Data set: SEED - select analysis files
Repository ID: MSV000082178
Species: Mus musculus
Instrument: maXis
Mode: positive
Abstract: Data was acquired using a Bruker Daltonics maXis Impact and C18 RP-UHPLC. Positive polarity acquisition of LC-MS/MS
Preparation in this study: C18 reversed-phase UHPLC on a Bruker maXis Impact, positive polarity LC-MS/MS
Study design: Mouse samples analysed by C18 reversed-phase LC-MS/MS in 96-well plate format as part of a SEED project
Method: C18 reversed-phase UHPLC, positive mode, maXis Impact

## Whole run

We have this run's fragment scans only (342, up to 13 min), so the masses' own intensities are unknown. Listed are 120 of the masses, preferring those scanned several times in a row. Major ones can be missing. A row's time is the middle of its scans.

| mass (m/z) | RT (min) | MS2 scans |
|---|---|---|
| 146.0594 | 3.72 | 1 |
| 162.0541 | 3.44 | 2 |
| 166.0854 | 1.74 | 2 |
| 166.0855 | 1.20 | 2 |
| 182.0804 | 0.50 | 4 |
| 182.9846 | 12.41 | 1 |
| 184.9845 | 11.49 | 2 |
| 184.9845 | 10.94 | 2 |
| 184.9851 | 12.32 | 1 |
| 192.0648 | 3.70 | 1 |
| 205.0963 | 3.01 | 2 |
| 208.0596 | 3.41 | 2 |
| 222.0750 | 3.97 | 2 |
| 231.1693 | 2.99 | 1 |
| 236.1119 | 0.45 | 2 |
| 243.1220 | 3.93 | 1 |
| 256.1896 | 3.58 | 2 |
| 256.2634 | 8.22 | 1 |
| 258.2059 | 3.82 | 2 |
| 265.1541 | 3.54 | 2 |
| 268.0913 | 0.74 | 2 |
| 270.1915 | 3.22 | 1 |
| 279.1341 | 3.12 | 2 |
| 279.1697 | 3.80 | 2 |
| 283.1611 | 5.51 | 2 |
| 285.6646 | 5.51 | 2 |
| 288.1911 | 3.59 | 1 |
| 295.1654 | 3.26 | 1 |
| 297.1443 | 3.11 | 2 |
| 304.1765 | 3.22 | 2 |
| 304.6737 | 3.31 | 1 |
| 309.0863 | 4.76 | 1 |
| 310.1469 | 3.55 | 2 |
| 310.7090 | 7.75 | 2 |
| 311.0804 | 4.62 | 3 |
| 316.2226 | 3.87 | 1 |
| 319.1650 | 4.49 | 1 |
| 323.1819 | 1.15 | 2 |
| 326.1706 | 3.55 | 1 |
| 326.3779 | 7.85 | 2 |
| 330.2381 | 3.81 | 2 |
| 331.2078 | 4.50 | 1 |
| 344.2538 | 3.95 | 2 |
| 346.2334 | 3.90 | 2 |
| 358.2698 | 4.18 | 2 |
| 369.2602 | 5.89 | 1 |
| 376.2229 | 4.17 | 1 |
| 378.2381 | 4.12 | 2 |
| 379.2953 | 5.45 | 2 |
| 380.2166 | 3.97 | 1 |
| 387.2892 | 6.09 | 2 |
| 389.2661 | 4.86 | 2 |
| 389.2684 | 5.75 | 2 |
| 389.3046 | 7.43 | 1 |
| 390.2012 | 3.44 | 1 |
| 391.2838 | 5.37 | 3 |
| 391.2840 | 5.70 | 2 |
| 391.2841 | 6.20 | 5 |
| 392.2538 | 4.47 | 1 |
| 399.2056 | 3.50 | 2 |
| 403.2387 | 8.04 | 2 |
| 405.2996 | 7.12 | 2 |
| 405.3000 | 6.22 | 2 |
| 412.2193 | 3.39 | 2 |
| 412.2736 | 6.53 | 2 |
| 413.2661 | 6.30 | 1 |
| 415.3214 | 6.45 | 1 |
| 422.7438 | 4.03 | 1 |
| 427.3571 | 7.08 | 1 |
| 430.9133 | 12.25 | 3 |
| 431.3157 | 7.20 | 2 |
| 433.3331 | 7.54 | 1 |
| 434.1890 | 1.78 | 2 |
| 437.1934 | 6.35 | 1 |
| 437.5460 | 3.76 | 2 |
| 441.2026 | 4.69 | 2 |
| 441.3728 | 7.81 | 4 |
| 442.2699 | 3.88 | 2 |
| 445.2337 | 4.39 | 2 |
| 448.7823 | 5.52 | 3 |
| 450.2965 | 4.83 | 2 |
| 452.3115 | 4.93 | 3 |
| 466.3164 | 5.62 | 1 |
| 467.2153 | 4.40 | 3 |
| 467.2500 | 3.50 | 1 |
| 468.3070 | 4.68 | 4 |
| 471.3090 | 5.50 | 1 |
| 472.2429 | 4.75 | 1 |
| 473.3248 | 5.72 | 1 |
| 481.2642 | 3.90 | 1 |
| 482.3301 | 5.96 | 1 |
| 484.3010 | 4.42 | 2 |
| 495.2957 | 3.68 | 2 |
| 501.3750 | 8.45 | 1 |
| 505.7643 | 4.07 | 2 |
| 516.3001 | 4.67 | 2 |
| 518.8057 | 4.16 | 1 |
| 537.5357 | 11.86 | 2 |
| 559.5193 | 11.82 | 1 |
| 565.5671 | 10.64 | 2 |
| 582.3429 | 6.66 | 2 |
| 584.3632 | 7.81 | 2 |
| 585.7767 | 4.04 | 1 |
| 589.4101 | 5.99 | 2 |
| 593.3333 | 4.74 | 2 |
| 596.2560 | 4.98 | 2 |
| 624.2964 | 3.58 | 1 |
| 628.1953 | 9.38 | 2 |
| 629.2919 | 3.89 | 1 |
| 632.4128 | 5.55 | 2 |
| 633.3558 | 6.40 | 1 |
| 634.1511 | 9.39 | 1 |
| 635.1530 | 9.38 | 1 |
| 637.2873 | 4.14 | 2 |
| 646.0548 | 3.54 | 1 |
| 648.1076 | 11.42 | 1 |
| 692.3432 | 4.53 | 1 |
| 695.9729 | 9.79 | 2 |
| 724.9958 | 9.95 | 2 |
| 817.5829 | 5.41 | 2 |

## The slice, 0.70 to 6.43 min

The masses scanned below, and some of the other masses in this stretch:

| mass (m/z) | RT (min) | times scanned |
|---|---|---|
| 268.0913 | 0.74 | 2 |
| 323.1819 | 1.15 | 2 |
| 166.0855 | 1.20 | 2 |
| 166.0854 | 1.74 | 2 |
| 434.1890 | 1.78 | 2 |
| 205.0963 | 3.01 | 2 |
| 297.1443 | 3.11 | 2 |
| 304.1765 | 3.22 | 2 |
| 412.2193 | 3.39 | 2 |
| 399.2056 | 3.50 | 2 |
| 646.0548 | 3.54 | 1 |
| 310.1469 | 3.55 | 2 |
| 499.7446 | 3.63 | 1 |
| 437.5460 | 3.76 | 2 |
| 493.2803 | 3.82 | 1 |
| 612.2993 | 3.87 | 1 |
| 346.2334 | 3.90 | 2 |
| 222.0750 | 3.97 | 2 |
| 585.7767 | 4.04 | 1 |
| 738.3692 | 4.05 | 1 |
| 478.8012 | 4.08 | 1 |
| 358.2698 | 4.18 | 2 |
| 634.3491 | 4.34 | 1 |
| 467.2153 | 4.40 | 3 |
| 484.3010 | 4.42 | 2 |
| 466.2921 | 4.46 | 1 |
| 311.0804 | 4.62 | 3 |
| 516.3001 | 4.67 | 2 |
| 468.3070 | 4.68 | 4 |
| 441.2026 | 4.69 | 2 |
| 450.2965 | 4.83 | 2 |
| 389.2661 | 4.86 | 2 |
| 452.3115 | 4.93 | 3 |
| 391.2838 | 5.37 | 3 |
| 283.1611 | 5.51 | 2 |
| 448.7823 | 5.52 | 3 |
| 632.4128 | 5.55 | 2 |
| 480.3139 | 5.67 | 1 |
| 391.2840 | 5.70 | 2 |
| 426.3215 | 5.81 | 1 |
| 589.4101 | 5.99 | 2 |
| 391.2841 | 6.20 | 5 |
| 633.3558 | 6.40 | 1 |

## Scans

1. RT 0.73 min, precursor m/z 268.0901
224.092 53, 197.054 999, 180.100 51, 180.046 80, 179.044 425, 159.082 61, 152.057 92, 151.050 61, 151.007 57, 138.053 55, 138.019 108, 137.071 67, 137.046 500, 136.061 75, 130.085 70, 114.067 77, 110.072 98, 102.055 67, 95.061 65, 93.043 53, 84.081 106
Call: By mass alone: 102.055 C4H8NO2+, 84.081 C5H10N+.

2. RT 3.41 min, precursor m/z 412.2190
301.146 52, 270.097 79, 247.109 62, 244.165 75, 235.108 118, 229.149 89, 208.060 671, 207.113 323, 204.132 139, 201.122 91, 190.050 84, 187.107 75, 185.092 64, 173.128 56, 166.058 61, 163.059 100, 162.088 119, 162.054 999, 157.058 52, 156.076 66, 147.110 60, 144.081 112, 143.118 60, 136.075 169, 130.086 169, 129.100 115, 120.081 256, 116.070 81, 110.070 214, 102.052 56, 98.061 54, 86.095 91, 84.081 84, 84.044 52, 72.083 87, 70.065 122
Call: By mass alone: 156.076 C6H10N3O2+, 144.081 C10H10N+, 120.081 C8H10N+, 116.070 C5H10NO2+, 110.070 C5H8N3+, 86.095 C5H12N+, 84.081 C5H10N+, 84.044 C4H6NO+, 70.065 C4H8N+.

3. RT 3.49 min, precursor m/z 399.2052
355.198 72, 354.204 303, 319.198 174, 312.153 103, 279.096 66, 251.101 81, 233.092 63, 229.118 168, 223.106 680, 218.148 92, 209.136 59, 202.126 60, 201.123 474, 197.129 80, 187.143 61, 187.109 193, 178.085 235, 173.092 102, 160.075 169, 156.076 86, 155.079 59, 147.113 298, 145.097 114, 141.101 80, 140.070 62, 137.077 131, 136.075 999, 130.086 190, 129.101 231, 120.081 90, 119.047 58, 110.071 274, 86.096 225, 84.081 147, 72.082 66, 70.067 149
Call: By mass alone: 156.076 C6H10N3O2+, 120.081 C8H10N+, 86.096 C5H12N+, 84.081 C5H10N+.

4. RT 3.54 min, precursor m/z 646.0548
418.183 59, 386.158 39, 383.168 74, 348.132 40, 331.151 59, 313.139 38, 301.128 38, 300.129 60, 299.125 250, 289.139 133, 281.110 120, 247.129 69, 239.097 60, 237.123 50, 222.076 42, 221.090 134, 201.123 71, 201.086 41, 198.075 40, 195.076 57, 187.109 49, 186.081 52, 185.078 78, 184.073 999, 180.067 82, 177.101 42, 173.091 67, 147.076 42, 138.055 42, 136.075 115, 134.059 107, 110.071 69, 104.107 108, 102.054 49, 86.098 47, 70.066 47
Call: By mass alone: 136.075 C8H10NO+, 104.107 C5H14NO+.

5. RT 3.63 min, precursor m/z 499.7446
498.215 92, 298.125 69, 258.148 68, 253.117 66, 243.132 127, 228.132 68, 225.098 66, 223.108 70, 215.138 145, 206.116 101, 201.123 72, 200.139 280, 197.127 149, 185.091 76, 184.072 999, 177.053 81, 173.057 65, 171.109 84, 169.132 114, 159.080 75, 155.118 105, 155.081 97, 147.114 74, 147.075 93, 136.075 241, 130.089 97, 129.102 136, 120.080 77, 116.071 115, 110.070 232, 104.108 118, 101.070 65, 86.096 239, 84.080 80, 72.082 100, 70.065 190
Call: By mass alone: 129.102 C6H13N2O+, 120.080 C8H10N+, 116.071 C5H10NO2+, 110.070 C5H8N3+, 101.070 C4H9N2O+, 86.096 C5H12N+, 84.080 C5H10N+, 70.065 C4H8N+.

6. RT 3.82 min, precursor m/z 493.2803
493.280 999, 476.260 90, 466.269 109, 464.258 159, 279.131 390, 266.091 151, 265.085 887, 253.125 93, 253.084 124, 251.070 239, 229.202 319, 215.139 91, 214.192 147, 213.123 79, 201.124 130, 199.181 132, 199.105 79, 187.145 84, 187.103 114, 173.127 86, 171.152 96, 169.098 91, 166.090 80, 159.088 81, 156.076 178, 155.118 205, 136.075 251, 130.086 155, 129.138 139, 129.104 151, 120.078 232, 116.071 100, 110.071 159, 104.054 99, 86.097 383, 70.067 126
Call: Ion formula probably C28H37N4O4+. The call may need more than this one scan. (p = 0.57).
Annotated peaks:
m/z 110.071 C5H8N3+
m/z 116.071 C5H10NO2+
m/z 129.138 C7H17N2+
m/z 130.086 C6H12NO2+
m/z 136.075 C8H10NO+
m/z 155.118 C8H15N2O+
m/z 156.076 C6H10N3O2+
m/z 199.181 C11H23N2O+
m/z 201.124 C9H17N2O3+
m/z 213.123 C10H17N2O3+
m/z 214.192 C11H24N3O+
m/z 215.139 C10H19N2O3+
m/z 229.202 C11H25N4O+
m/z 251.070 C16H11O3+
m/z 253.084 C16H13O3+
m/z 265.085 C17H13O3+
m/z 279.131 C14H19N2O4+
m/z 466.269 C27H36N3O4+ (loss of HCN)
m/z 493.280 precursor
Structure candidates for C28H36N4O4 [M+H]+, most likely first:
O=C1C2c3cc(ccc3OC2c2ccc(O)cc2)C2CC(O)=NCCCN1CCCCNCCCN2: 27%
O=C1CC2NCCCNCCCCN(CCCN1)C(=O)C=Cc1ccc(O)c(c1)Oc1ccc2cc1: 4%
none of these: 69%

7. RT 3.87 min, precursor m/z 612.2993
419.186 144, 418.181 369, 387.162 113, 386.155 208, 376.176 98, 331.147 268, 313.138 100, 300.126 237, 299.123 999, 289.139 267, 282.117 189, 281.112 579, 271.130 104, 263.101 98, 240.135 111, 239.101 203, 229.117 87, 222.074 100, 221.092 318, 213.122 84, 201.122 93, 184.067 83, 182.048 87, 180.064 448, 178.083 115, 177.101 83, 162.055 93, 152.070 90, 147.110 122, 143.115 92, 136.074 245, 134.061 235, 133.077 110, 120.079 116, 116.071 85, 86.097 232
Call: By mass alone: 152.070 C8H10NO2+, 116.071 C5H10NO2+, 86.097 C5H12N+.

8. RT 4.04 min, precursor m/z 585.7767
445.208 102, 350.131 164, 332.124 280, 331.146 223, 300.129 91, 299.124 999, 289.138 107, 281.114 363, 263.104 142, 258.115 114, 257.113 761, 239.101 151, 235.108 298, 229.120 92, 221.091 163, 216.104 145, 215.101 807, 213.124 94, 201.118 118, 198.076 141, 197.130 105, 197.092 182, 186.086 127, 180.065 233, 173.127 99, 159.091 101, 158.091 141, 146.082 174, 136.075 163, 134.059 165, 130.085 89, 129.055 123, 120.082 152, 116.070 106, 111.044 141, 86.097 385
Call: By mass alone: 146.082 C6H12NO3+, 116.070 C5H10NO2+.

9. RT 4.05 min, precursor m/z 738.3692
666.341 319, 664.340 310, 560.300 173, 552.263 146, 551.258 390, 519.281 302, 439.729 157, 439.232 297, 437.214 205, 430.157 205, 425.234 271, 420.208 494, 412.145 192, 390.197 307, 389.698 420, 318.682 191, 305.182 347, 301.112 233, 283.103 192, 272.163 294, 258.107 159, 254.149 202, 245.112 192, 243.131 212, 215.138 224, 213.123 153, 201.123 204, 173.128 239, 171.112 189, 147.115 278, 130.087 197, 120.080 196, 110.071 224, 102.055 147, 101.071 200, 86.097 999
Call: By mass alone: 130.087 C6H12NO2+, 120.080 C8H10N+, 110.071 C5H8N3+, 102.055 C4H8NO2+, 101.071 C4H9N2O+, 86.097 C5H12N+.

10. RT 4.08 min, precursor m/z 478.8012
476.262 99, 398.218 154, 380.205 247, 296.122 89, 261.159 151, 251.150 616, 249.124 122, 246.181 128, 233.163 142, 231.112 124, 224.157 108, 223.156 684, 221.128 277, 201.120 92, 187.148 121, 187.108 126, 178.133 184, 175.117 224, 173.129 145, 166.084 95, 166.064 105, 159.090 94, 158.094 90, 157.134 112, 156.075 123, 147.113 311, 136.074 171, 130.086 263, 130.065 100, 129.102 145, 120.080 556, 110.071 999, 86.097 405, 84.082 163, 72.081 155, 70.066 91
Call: By mass alone: 157.134 C8H17N2O+, 156.075 C6H10N3O2+, 130.065 C9H8N+, 120.080 C8H10N+, 86.097 C5H12N+, 72.081 C4H10N+.

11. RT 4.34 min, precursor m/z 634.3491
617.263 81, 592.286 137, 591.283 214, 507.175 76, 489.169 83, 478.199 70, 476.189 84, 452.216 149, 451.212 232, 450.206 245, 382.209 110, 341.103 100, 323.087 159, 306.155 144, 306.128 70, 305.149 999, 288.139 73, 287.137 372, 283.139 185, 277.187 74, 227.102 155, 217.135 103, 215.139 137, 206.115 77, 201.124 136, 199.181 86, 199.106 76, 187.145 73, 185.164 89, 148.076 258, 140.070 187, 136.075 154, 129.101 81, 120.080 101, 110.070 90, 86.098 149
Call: By mass alone: 136.075 C8H10NO+, 120.080 C8H10N+, 110.070 C5H8N3+.

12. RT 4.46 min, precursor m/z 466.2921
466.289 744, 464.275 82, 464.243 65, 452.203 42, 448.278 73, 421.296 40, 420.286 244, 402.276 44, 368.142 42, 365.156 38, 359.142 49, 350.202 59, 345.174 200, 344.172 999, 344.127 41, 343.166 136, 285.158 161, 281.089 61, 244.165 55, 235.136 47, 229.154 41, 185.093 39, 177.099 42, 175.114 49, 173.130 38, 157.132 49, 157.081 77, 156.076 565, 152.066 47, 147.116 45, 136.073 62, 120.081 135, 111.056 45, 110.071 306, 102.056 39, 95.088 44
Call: Neutral losses: CH2O2 to 420.286. By mass alone: 156.076 C6H10N3O2+, 120.081 C8H10N+.

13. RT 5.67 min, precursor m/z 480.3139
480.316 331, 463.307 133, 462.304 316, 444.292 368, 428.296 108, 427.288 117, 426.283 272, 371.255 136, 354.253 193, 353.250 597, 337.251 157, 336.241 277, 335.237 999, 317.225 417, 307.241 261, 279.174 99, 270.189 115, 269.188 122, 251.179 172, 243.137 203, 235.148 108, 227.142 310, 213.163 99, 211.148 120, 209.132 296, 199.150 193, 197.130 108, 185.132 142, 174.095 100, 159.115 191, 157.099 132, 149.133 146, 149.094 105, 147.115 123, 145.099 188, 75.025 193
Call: Likely CSCCNC(=O)CCC(C)C1CCC2C3C(=O)CC4CC(O)CCC4(C)C3CC(O)C12C (C27H45NO4S, [M+H]+). (p = 0.72). Likely class: Steroids and steroid derivatives.
Annotated peaks:
m/z 75.025 C3H7S+
m/z 147.115 C11H15+
m/z 149.133 C11H17+
m/z 174.095 C8H16NOS+
m/z 185.132 C14H17+
m/z 199.150 C12H23S+
m/z 209.132 C16H17+
m/z 211.148 C16H19+
m/z 213.163 C16H21+
m/z 227.142 C16H19O+
m/z 235.148 C18H19+
m/z 243.137 C16H19O2+
m/z 251.179 C19H23+
m/z 269.188 C19H25O+
m/z 270.189 C15H28NOS+
m/z 317.225 C24H29+
m/z 337.251 C24H33O+
m/z 353.250 C21H37O2S+ (loss of C6H9NO2)
m/z 371.255 C24H35O3+
m/z 426.283 C27H40NOS+ (loss of 3 H2O)
m/z 444.292 C27H42NO2S+ (loss of 2 H2O)
m/z 462.304 C27H44NO3S+ (loss of H2O)
m/z 480.316 precursor
Structure candidates for C27H45NO4S [M+H]+, most likely first:
CSCCNC(=O)CCC(C)C1CCC2C3C(=O)CC4CC(O)CCC4(C)C3CC(O)C12C: 72%
none of these: 28%

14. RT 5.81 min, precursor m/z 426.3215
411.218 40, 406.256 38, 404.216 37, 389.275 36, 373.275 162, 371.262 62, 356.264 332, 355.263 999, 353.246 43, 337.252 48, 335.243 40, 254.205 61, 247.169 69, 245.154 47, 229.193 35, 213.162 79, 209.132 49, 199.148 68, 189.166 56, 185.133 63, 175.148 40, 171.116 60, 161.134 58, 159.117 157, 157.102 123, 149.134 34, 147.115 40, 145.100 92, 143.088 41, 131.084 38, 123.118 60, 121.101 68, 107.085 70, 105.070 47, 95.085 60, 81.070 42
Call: Likely cholic acid, CC(CCC(=O)O)C1CCC2C3C(O)CC4CC(O)CCC4(C)C3CC(O)C12C or a close isomer (C24H40O5, [M+NH4]+). (p = 0.89). Likely class: Steroids and steroid derivatives.
Annotated peaks:
m/z 81.070 C6H9+
m/z 95.085 C7H11+
m/z 105.070 C8H9+
m/z 107.085 C8H11+
m/z 121.101 C9H13+
m/z 145.100 C11H13+
m/z 157.102 C12H13+
m/z 171.116 C13H15+
m/z 185.133 C14H17+
m/z 199.148 C15H19+
m/z 209.132 C16H17+
m/z 213.162 C16H21+
m/z 337.252 C24H33O+
m/z 355.263 C24H35O2+
m/z 373.275 C24H37O3+ (loss of 2 H2O + NH3)
Structure candidates for C24H40O5 [M+NH4]+, most likely first:
cholic acid, CC(CCC(=O)O)C1CCC2C3C(O)CC4CC(O)CCC4(C)C3CC(O)C12C: 28%
Muricholic acid, CC(CCC(=O)O)C1CCC2C3C(O)C(O)C4CC(O)CCC4(C)C3CCC12C: 11%
avicholic acid, CC(CCC(=O)O)C1C(O)CC2C3C(O)CC4CC(O)CCC4(C)C3CCC21C: 5%
CC(CCC(=O)O)C1CC2C3C(O)CC4CC(O)CCC4(C)C3CC(O)C2(C)C1: 5%
CC(CCC(=O)O)C1CCC2C3C(O)CC4CC(O)CCC4(C)C3C(O)CC12C: 4%
none of these: 47%

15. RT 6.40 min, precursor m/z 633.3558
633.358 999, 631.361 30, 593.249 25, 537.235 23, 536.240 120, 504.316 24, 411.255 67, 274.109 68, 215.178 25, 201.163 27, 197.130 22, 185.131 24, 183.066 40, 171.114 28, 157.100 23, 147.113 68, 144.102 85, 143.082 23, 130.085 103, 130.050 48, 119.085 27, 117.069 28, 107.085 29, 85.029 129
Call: By mass alone: 157.100 C12H13+, 144.102 C7H14NO2+, 130.050 C5H8NO3+, 119.085 C9H11+, 117.069 C9H9+, 107.085 C8H11+, 85.029 C4H5O2+.

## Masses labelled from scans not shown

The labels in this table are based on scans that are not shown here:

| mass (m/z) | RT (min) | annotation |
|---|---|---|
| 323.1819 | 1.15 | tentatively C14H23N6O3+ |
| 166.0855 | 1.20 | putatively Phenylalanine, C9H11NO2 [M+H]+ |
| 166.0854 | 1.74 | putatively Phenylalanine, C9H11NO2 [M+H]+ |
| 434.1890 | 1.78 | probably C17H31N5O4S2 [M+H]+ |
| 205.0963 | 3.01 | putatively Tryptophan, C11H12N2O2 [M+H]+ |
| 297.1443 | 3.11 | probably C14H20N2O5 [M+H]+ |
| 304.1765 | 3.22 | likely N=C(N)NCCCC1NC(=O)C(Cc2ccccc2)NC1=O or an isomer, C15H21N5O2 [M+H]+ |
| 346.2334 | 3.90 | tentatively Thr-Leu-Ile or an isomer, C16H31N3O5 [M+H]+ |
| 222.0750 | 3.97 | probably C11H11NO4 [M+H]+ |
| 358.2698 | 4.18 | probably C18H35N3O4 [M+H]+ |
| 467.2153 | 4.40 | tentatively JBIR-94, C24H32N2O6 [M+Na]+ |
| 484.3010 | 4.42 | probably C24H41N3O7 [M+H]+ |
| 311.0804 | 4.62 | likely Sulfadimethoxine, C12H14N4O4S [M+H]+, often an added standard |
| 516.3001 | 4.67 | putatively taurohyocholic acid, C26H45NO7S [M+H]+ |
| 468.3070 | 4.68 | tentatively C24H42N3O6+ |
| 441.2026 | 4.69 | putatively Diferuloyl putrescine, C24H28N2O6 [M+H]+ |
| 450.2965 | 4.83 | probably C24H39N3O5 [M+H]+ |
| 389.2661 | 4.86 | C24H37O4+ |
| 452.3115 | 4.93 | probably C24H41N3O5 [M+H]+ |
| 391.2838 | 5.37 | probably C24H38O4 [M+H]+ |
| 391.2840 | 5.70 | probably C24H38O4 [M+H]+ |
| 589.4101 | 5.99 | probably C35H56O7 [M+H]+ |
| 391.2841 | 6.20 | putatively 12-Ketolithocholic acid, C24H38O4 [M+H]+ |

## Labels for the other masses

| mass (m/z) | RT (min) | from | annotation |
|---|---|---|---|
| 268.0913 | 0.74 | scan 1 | unknown |
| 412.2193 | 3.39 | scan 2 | unknown |
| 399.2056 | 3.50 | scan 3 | unknown |
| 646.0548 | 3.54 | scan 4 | unknown |
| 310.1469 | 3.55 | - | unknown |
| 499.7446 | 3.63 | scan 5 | unknown |
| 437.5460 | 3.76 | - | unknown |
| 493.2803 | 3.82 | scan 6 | tentatively C28H37N4O4+ |
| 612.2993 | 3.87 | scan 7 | unknown |
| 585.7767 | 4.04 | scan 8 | unknown |
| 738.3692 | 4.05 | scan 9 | unknown |
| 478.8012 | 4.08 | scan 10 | unknown |
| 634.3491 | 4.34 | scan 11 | unknown |
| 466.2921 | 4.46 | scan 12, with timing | probably [M+H-H2O]+ of the molecule that gives 484.3010 (C24H41N3O7) |
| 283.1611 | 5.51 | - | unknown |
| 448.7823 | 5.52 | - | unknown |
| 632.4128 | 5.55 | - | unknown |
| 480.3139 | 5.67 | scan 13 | likely CSCCNC(=O)CCC(C)C1CCC2C3C(=O)CC4CC(O)CCC4(C)C3CC(O)C12C, C27H45NO4S [M+H]+ |
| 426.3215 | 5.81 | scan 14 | likely cholic acid or an isomer, C24H40O5 [M+NH4]+ |
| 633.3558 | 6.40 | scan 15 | unknown |

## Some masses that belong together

- At 4.42 min, 2 masses probably come from one molecule, C24H41N3O7: 484.3010 [M+H]+ and 466.2921 [M+H-H2O]+.